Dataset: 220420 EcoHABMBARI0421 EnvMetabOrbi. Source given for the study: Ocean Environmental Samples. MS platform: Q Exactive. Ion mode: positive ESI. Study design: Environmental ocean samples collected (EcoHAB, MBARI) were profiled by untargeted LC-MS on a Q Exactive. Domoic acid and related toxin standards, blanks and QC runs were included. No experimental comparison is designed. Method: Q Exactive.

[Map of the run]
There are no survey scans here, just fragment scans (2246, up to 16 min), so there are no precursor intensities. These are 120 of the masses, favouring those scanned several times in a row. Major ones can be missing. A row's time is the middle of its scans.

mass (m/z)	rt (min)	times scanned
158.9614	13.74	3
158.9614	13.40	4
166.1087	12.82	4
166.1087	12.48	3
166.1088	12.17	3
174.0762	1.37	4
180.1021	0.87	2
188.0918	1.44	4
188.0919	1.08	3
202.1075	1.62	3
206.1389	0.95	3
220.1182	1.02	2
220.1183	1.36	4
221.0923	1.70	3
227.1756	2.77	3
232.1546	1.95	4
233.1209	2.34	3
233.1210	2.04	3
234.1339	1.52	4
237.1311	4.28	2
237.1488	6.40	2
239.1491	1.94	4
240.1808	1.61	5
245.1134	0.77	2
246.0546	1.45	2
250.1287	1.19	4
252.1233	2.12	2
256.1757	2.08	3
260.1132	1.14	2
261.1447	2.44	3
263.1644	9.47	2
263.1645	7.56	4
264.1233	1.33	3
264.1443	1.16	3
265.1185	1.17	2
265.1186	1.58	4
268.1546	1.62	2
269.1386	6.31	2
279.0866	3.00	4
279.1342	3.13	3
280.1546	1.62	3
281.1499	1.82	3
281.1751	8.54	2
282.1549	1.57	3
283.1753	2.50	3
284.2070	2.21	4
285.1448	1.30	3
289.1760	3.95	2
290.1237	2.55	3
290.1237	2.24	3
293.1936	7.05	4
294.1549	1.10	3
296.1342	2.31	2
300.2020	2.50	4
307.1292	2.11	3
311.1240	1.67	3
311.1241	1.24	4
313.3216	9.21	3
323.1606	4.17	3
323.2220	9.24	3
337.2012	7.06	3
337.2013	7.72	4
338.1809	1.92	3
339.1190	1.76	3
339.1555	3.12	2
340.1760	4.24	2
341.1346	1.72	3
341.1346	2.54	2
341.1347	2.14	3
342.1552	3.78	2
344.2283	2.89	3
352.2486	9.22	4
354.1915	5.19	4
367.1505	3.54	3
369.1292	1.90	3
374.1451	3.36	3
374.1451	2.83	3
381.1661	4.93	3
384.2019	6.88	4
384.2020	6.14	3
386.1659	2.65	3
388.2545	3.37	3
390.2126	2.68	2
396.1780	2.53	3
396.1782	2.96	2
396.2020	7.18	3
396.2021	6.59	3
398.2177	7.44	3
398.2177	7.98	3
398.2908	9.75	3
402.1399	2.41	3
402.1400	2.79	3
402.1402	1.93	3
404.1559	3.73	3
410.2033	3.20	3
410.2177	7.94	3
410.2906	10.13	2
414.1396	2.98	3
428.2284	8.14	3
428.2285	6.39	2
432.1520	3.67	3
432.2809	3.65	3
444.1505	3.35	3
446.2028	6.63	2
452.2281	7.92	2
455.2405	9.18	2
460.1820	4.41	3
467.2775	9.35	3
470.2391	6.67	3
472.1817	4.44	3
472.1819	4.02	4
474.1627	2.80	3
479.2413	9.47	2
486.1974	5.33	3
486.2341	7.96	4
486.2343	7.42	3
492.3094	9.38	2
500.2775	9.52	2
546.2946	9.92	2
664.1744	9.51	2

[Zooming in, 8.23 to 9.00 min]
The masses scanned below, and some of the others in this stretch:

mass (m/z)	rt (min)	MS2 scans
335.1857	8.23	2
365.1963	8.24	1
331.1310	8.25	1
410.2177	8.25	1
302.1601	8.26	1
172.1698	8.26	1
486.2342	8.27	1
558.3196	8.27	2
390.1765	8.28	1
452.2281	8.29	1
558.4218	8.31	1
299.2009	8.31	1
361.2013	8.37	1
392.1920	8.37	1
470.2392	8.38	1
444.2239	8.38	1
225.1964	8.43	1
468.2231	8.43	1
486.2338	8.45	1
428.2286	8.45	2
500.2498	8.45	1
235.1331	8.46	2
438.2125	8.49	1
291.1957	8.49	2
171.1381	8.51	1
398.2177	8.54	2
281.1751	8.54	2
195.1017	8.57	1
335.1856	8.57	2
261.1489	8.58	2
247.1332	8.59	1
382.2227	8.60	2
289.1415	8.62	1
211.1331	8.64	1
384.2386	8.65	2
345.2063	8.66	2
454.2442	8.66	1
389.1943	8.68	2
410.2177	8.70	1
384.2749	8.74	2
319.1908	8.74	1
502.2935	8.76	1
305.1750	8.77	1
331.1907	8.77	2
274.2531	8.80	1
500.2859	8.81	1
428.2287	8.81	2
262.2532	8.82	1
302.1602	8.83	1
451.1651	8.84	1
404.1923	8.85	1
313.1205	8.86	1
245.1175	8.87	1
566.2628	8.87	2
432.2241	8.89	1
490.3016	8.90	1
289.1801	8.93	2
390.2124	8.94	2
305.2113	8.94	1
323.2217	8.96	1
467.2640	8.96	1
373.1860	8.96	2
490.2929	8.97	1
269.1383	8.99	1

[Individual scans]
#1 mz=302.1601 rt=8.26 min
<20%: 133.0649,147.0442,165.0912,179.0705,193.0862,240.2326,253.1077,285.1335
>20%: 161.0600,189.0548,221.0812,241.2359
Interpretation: Likely formula C14H20O6 ([M+NH4]+, ion C14H24NO6+). (p = 0.96).
Peaks:
133.0649 C9H9O+
147.0442 C9H7O2+
161.0600 C10H9O2+
165.0912 C10H13O2+
189.0548 C11H9O3+
193.0862 C11H13O3+
221.0812 C12H13O4+
253.1077 C13H17O5+
285.1335 C14H21O6+ (NH3 lost)

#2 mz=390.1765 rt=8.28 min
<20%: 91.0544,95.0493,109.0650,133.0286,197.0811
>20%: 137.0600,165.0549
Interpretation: Likely formula C17H24O9 ([M+NH4]+, ion C17H28NO9+). (p = 0.93).
Peaks:
91.0544 C7H7+
95.0493 C6H7O+
109.0650 C7H9O+
133.0286 C8H5O2+
137.0600 C8H9O2+
165.0549 C9H9O3+
197.0811 C10H13O4+

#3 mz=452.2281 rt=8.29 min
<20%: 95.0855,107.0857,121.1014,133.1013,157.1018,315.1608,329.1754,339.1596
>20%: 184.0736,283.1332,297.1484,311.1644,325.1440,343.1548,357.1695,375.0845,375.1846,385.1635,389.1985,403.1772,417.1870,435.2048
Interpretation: Small ions: 157.1018 C12H13+, 133.1013 C10H13+, 121.1014 C9H13+, 107.0857 C8H11+, 95.0855 C7H11+.

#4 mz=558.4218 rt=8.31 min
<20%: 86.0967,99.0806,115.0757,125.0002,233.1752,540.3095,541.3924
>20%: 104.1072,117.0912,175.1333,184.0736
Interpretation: Small ions: 117.0912 C6H13O2+, 115.0757 C6H11O2+, 104.1072 C5H14NO+, 99.0806 C6H11O+, 86.0967 C5H12N+. Commonly read as 104.1072 (choline), though other structures fit.

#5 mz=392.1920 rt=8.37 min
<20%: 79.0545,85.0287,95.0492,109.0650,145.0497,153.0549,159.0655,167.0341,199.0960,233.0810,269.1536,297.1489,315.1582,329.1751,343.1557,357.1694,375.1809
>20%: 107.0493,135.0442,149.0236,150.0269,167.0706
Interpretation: Small ions: 167.0706 C9H11O3+, 159.0655 C7H11O4+, 153.0549 C8H9O3+, 145.0497 C6H9O4+, 107.0493 C7H7O+, 95.0492 C6H7O+, 85.0287 C4H5O2+, 79.0545 C6H7+.

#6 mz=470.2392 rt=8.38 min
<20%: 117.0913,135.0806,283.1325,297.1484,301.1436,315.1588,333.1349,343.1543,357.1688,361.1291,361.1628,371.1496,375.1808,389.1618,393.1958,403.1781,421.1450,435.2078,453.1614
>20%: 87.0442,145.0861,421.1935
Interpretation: Composition C23H36NO9+; not identified further. A better scan would help confirm this.

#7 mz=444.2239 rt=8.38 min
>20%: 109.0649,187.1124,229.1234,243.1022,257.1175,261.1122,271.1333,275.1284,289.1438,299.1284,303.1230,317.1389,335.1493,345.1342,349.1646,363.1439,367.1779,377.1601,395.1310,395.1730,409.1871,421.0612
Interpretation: Likely formula C21H30O9 ([M+NH4]+, ion C21H34NO9+). (p = 0.93).
Peaks:
109.0649 C7H9O+
187.1124 C13H15O+
229.1234 C15H17O2+
243.1022 C15H15O3+
299.1284 C18H19O4+
317.1389 C18H21O5+
335.1493 C18H23O6+
345.1342 C19H21O6+
349.1646 C19H25O6+
363.1439 C19H23O7+
377.1601 C20H25O7+
409.1871 C21H29O8+ (H2O + NH3 lost)

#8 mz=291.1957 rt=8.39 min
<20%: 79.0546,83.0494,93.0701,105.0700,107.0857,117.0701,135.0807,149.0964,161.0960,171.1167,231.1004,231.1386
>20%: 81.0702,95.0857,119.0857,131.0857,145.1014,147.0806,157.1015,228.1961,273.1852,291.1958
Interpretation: Composition C18H27O3+; not identified further. (p = 1.00).
Peaks:
79.0546 C6H7+
81.0702 C6H9+
83.0494 C5H7O+
93.0701 C7H9+
95.0857 C7H11+
105.0700 C8H9+
107.0857 C8H11+
117.0701 C9H9+
119.0857 C9H11+
131.0857 C10H11+
135.0807 C9H11O+
145.1014 C11H13+
147.0806 C10H11O+
149.0964 C10H13O+
157.1015 C12H13+
161.0960 C11H13O+
171.1167 C13H15+
231.1386 C15H19O2+ (C3H8O lost)
273.1852 C18H25O2+ (H2O lost)
291.1958 C18H27O3+ precursor

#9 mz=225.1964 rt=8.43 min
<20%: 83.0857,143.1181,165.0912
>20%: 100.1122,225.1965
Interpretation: Likely Dicyclohexylurea, O=C(NC1CCCCC1)NC1CCCCC1 (C13H24N2O, [M+H]+). (p = 0.71). Likely class: Organic carbonic acids and derivatives.
Candidates for C13H24N2O [M+H]+, with the chance of each:
Dicyclohexylurea, O=C(NC1CCCCC1)NC1CCCCC1, p=0.71
other, p=0.29
Peaks:
83.0857 C6H11+
100.1122 C6H14N+
143.1181 C7H15N2O+ (C6H10 lost)
225.1965 C13H25N2O+ precursor

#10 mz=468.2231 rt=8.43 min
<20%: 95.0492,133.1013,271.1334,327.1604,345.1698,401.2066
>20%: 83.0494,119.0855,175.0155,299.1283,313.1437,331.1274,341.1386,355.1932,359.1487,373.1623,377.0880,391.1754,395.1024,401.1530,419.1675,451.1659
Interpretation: Composition C23H34NO9+; not identified further. (p = 1.00).
Peaks:
83.0494 C5H7O+
95.0492 C6H7O+
119.0855 C9H11+
133.1013 C10H13+
271.1334 C17H19O3+
327.1604 C20H23O4+
331.1274 C14H21NO8+•
341.1386 C20H21O5+
345.1698 C20H25O5+
359.1487 C20H23O6+
391.1754 C21H27O7+ (C2H7NO2 lost)

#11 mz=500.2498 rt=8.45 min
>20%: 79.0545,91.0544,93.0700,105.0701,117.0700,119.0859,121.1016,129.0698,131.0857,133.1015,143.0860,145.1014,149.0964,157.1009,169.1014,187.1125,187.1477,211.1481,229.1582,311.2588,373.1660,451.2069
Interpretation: Likely formula C24H34O10 ([M+NH4]+, ion C24H38NO10+). (p = 0.81).
Peaks:
79.0545 C6H7+
91.0544 C7H7+
93.0700 C7H9+
105.0701 C8H9+
117.0700 C9H9+
119.0859 C9H11+
121.1016 C9H13+
129.0698 C10H9+
131.0857 C10H11+
133.1015 C10H13+
143.0860 C11H11+
145.1014 C11H13+
149.0964 C10H13O+
157.1009 C12H13+
169.1014 C13H13+
187.1125 C13H15O+
187.1477 C14H19+
211.1481 C16H19+
229.1582 C16H21O+
311.2588 C19H35O3+
373.1660 C21H25O6+

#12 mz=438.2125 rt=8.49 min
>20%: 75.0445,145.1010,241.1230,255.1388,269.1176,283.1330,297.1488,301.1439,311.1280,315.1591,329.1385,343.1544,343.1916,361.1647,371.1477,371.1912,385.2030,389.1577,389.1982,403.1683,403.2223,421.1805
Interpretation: Likely formula C22H28O8 ([M+NH4]+, ion C22H32NO8+). (p = 0.95).
Peaks:
75.0445 C3H7O2+
145.1010 C11H13+
241.1230 C16H17O2+
255.1388 C17H19O2+
297.1488 C19H21O3+
301.1439 C18H21O4+
311.1280 C19H19O4+
315.1591 C19H23O4+
329.1385 C19H21O5+
343.1544 C20H23O5+
343.1916 C21H27O4+ (CH5NO4 lost)
361.1647 C20H25O6+ (C2H7NO2 lost)

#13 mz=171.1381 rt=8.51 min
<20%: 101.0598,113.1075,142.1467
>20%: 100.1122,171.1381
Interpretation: Likely formula C10H18O2 ([M+H]+, ion C10H19O2+).

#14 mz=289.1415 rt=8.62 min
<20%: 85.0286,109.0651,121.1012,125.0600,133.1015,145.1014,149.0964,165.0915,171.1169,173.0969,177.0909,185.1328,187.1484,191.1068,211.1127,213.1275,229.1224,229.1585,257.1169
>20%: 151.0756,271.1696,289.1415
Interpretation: Likely formula C15H22O4 ([M+Na]+, ion C15H22NaO4+). (p = 0.86).
Peaks:
85.0286 C4H5O2+
109.0651 C7H9O+
121.1012 C9H13+
125.0600 C7H9O2+
133.1015 C10H13+
145.1014 C11H13+
149.0964 C10H13O+
151.0756 C9H11O2+
165.0915 C10H13O2+
171.1169 C13H15+
173.0969 C12H13O+
177.0909 C11H13O2+
185.1328 C14H17+
187.1484 C14H19+
191.1068 C12H15O2+ (C3H7NaO2 lost)
211.1127 C15H15O+
213.1275 C15H17O+
229.1224 C15H17O2+
289.1415 C15H22NaO4+ precursor

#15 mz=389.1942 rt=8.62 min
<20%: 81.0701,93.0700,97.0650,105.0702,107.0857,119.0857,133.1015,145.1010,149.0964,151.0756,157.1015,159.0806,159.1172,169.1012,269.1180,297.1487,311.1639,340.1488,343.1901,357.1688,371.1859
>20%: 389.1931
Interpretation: Composition C20H30NaO6+; not identified further. This ion alone may not settle the call. (p = 0.92).
Peaks:
81.0701 C6H9+
93.0700 C7H9+
97.0650 C6H9O+
105.0702 C8H9+
107.0857 C8H11+
119.0857 C9H11+
133.1015 C10H13+
145.1010 C11H13+
149.0964 C10H13O+
151.0756 C9H11O2+
157.1015 C12H13+
159.0806 C11H11O+
159.1172 C12H15+
169.1012 C13H13+
269.1180 C17H17O3+
297.1487 C19H21O3+
311.1639 C20H23O3+
389.1931 C20H30NaO6+ precursor

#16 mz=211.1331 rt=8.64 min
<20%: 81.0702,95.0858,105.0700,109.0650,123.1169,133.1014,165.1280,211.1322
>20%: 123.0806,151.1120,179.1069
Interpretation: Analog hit: Methyl jasmonate | CCC=CCC1C(=O)CCC1CC(=O)OC | [M+H]+ | delta -14.0157 | -CH2. That gives C12H18O3 ([M+H]+). Treat the relationship as a lead only.
Peaks:
81.0702 C6H9+
95.0858 C7H11+
105.0700 C8H9+
109.0650 C7H9O+
123.0806 C8H11O+ (C4H8O2 lost)
123.1169 C9H15+ (C3H4O3 lost)
133.1014 C10H13+ (C2H6O3 lost)
151.1120 C10H15O+ (C2H4O2 lost)
165.1280 C11H17O+ (CH2O2 lost)
179.1069 C11H15O2+ (CH4O lost)
211.1322 C12H19O3+ precursor

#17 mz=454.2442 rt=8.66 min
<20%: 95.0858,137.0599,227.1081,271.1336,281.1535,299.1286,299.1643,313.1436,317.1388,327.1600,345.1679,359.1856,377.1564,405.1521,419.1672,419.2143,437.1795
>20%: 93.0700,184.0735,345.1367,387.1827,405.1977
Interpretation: Small ions: 137.0599 C8H9O2+, 95.0858 C7H11+, 93.0700 C7H9+.

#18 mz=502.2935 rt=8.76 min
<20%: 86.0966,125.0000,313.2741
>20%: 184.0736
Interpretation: Ion formula probably C25H45NO7P+. (p = 0.55).
Peaks:
86.0966 C5H12N+
125.0000 C2H6O4P+
184.0736 C5H15NO4P+
313.2741 C19H37O3+

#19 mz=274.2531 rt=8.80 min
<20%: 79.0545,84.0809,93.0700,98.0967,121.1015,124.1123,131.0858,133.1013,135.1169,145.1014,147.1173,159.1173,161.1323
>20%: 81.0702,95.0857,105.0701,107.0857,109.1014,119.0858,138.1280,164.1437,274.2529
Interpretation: Likely formula C19H31N ([M+H]+, ion C19H32N+). (p = 0.75).
Peaks:
79.0545 C6H7+
81.0702 C6H9+
84.0809 C5H10N+
93.0700 C7H9+
95.0857 C7H11+
98.0967 C6H12N+
105.0701 C8H9+
107.0857 C8H11+
109.1014 C8H13+
119.0858 C9H11+
121.1015 C9H13+
124.1123 C8H14N+
131.0858 C10H11+
133.1013 C10H13+
135.1169 C10H15+
138.1280 C9H16N+
145.1014 C11H13+
147.1173 C11H15+
159.1173 C12H15+
161.1323 C12H17+
164.1437 C11H18N+
274.2529 C19H32N+ precursor

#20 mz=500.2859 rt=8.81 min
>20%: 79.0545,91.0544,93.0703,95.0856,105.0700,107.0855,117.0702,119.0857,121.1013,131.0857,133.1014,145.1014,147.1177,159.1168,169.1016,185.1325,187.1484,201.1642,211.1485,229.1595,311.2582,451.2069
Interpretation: Likely formula C25H38O9 ([M+NH4]+, ion C25H42NO9+). (p = 0.96).
Peaks:
79.0545 C6H7+
91.0544 C7H7+
93.0703 C7H9+
95.0856 C7H11+
105.0700 C8H9+
107.0855 C8H11+
117.0702 C9H9+
119.0857 C9H11+
121.1013 C9H13+
131.0857 C10H11+
133.1014 C10H13+
145.1014 C11H13+
147.1177 C11H15+
159.1168 C12H15+
169.1016 C13H13+
185.1325 C14H17+
187.1484 C14H19+
201.1642 C15H21+
211.1485 C16H19+
229.1595 C16H21O+
311.2582 C19H35O3+

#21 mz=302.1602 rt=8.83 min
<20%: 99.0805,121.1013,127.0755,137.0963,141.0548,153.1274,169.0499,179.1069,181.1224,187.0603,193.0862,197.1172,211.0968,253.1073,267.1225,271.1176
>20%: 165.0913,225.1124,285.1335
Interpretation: Likely formula C14H20O6 ([M+NH4]+, ion C14H24NO6+). (p = 0.96).
Peaks:
99.0805 C6H11O+
121.1013 C9H13+
127.0755 C7H11O2+
137.0963 C9H13O+
141.0548 C7H9O3+
153.1274 C10H17O+
165.0913 C10H13O2+
169.0499 C8H9O4+
179.1069 C11H15O2+
181.1224 C11H17O2+
187.0603 C8H11O5+
193.0862 C11H13O3+
197.1172 C11H17O3+
211.0968 C11H15O4+ (C3H9NO2 lost)
225.1124 C12H17O4+ (C2H7NO2 lost)
253.1073 C13H17O5+
267.1225 C14H19O5+ (H2O + NH3 lost)
271.1176 C13H19O6+ (CH5N lost)
285.1335 C14H21O6+ (NH3 lost)

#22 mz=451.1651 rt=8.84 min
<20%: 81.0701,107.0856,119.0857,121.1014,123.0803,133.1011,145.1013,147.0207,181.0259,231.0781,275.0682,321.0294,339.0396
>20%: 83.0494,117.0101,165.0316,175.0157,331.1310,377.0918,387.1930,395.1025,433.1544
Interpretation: Precursor loses H2O to 433.1544, C4H8 to 395.1025. Formula candidates: C19H33O8P2+ 0.81; C24H29NaO5P+ 0.08. The first would be C19H32O8P2 as [M+H]+. Assuming C19H33O8P2+: assigned ions: 433.1544 C19H31O7P2+, 395.1025 C15H25O8P2+, 377.0918 C15H23O7P2+, 339.0396 C11H17O8P2+, 321.0294 C11H15O7P2+, 231.0781 C10H16O4P+, 181.0259 C5H10O5P+, 175.0157 C6H8O4P+, 165.0316 C5H10O4P+, 147.0207 C5H8O3P+, 145.1013 C11H13+, 133.1011 C10H13+, 123.0803 C8H11O+, 121.1014 C9H13+, 119.0857 C9H11+, 107.0856 C8H11+, 83.0494 C5H7O+, 81.0701 C6H9+.

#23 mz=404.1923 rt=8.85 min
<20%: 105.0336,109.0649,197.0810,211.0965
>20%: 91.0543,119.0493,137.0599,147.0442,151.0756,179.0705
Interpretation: Likely formula C18H26O9 ([M+NH4]+, ion C18H30NO9+). (p = 0.88).
Peaks:
91.0543 C7H7+
105.0336 C7H5O+
109.0649 C7H9O+
119.0493 C8H7O+
137.0599 C8H9O2+
147.0442 C9H7O2+
151.0756 C9H11O2+
179.0705 C10H11O3+
197.0810 C10H13O4+
211.0965 C11H15O4+

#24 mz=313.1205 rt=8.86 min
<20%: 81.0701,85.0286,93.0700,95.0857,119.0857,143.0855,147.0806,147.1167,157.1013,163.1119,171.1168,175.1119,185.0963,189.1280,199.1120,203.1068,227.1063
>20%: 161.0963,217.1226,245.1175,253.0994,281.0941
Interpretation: Likely formula C16H21ClO4 ([M+H]+, ion C16H22ClO4+). (p = 0.90).
Peaks:
81.0701 C6H9+
85.0286 C4H5O2+
93.0700 C7H9+
95.0857 C7H11+
119.0857 C9H11+
143.0855 C11H11+
147.0806 C10H11O+
147.1167 C11H15+
157.1013 C12H13+
161.0963 C11H13O+
163.1119 C11H15O+
171.1168 C13H15+
175.1119 C12H15O+
185.0963 C13H13O+
189.1280 C13H17O+
199.1120 C14H15O+
203.1068 C13H15O2+
217.1226 C14H17O2+ (C2H5ClO2 lost)
227.1063 C15H15O2+
245.1175 C15H17O3+
253.0994 C14H18ClO2+ (C2H4O2 lost)
281.0941 C15H18ClO3+ (CH4O lost)

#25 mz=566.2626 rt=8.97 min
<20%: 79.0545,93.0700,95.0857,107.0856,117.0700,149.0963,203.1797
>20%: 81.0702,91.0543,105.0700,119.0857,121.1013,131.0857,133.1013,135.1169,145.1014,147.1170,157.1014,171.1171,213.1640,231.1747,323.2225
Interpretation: A weak lead: SQMG 16:4, C25H40O11S, [M+NH4]+. (p = 0.56).
Peaks:
79.0545 C6H7+
81.0702 C6H9+
91.0543 C7H7+
93.0700 C7H9+
95.0857 C7H11+
105.0700 C8H9+
107.0856 C8H11+
117.0700 C9H9+
119.0857 C9H11+
121.1013 C9H13+
131.0857 C10H11+
133.1013 C10H13+
135.1169 C10H15+
145.1014 C11H13+
147.1170 C11H15+
149.0963 C10H13O+
157.1014 C12H13+
171.1171 C13H15+
203.1797 C15H23+
213.1640 C16H21+
231.1747 C16H23O+
323.2225 C19H31O4+

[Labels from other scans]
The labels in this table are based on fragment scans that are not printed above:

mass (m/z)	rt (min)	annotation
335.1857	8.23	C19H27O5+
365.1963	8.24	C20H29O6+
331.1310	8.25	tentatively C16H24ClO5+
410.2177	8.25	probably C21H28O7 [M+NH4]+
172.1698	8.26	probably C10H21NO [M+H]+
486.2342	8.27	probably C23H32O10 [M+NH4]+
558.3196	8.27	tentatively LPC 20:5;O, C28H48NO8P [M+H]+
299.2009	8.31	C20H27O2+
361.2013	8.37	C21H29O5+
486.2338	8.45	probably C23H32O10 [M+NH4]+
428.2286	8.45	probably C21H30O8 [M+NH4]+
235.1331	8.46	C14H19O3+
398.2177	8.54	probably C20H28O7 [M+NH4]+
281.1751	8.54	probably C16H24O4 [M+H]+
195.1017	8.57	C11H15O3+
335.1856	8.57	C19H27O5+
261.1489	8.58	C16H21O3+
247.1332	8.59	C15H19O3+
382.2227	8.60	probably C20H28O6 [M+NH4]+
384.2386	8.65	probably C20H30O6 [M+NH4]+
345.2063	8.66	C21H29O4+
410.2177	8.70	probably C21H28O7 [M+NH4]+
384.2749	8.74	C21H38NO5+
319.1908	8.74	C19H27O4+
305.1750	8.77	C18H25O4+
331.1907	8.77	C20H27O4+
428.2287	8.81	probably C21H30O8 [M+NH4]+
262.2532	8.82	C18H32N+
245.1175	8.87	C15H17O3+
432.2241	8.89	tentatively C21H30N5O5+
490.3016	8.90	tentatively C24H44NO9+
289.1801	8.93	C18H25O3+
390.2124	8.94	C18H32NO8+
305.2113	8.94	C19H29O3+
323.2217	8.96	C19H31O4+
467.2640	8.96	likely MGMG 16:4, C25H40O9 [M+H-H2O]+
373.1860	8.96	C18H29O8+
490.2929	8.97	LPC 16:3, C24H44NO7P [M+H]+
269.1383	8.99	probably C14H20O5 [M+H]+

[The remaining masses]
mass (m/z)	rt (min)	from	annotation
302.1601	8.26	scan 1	probably C14H20O6 [M+NH4]+
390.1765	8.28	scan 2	probably C17H24O9 [M+NH4]+
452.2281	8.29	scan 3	unknown
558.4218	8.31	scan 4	unknown
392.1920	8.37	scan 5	unknown
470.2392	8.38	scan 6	probably C23H36NO9+
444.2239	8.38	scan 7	probably C21H30O9 [M+NH4]+
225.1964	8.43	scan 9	likely Dicyclohexylurea, C13H24N2O [M+H]+, usually a lab contaminant
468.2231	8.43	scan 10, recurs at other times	C23H34NO9+ (perhaps background, or a peak's tail)
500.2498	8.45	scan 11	probably C24H34O10 [M+NH4]+
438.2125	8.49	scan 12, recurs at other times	probably C22H28O8 [M+NH4]+ (perhaps background, or a peak's tail)
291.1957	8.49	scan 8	C18H27O3+
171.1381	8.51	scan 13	probably C10H18O2 [M+H]+
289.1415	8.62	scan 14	probably C15H22O4 [M+Na]+
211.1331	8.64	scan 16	probably C12H18O3 [M+H]+
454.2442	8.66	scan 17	unknown
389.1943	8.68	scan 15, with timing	probably [M+Na]+ of the molecule that gives 384.2386 (C20H30O6)
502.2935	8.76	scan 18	tentatively C25H45NO7P+
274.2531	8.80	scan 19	probably C19H31N [M+H]+
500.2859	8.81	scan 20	probably C25H38O9 [M+NH4]+
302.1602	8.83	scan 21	probably C14H20O6 [M+NH4]+
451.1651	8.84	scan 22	unknown
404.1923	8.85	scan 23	probably C18H26O9 [M+NH4]+
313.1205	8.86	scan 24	probably C16H21ClO4 [M+H]+
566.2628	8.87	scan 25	tentatively SQMG 16:4, C25H40O11S [M+NH4]+

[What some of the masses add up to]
- At 8.65 min, 2 masses probably come from one molecule, C20H30O6: 384.2386 [M+NH4]+ and 389.1943 [M+Na]+.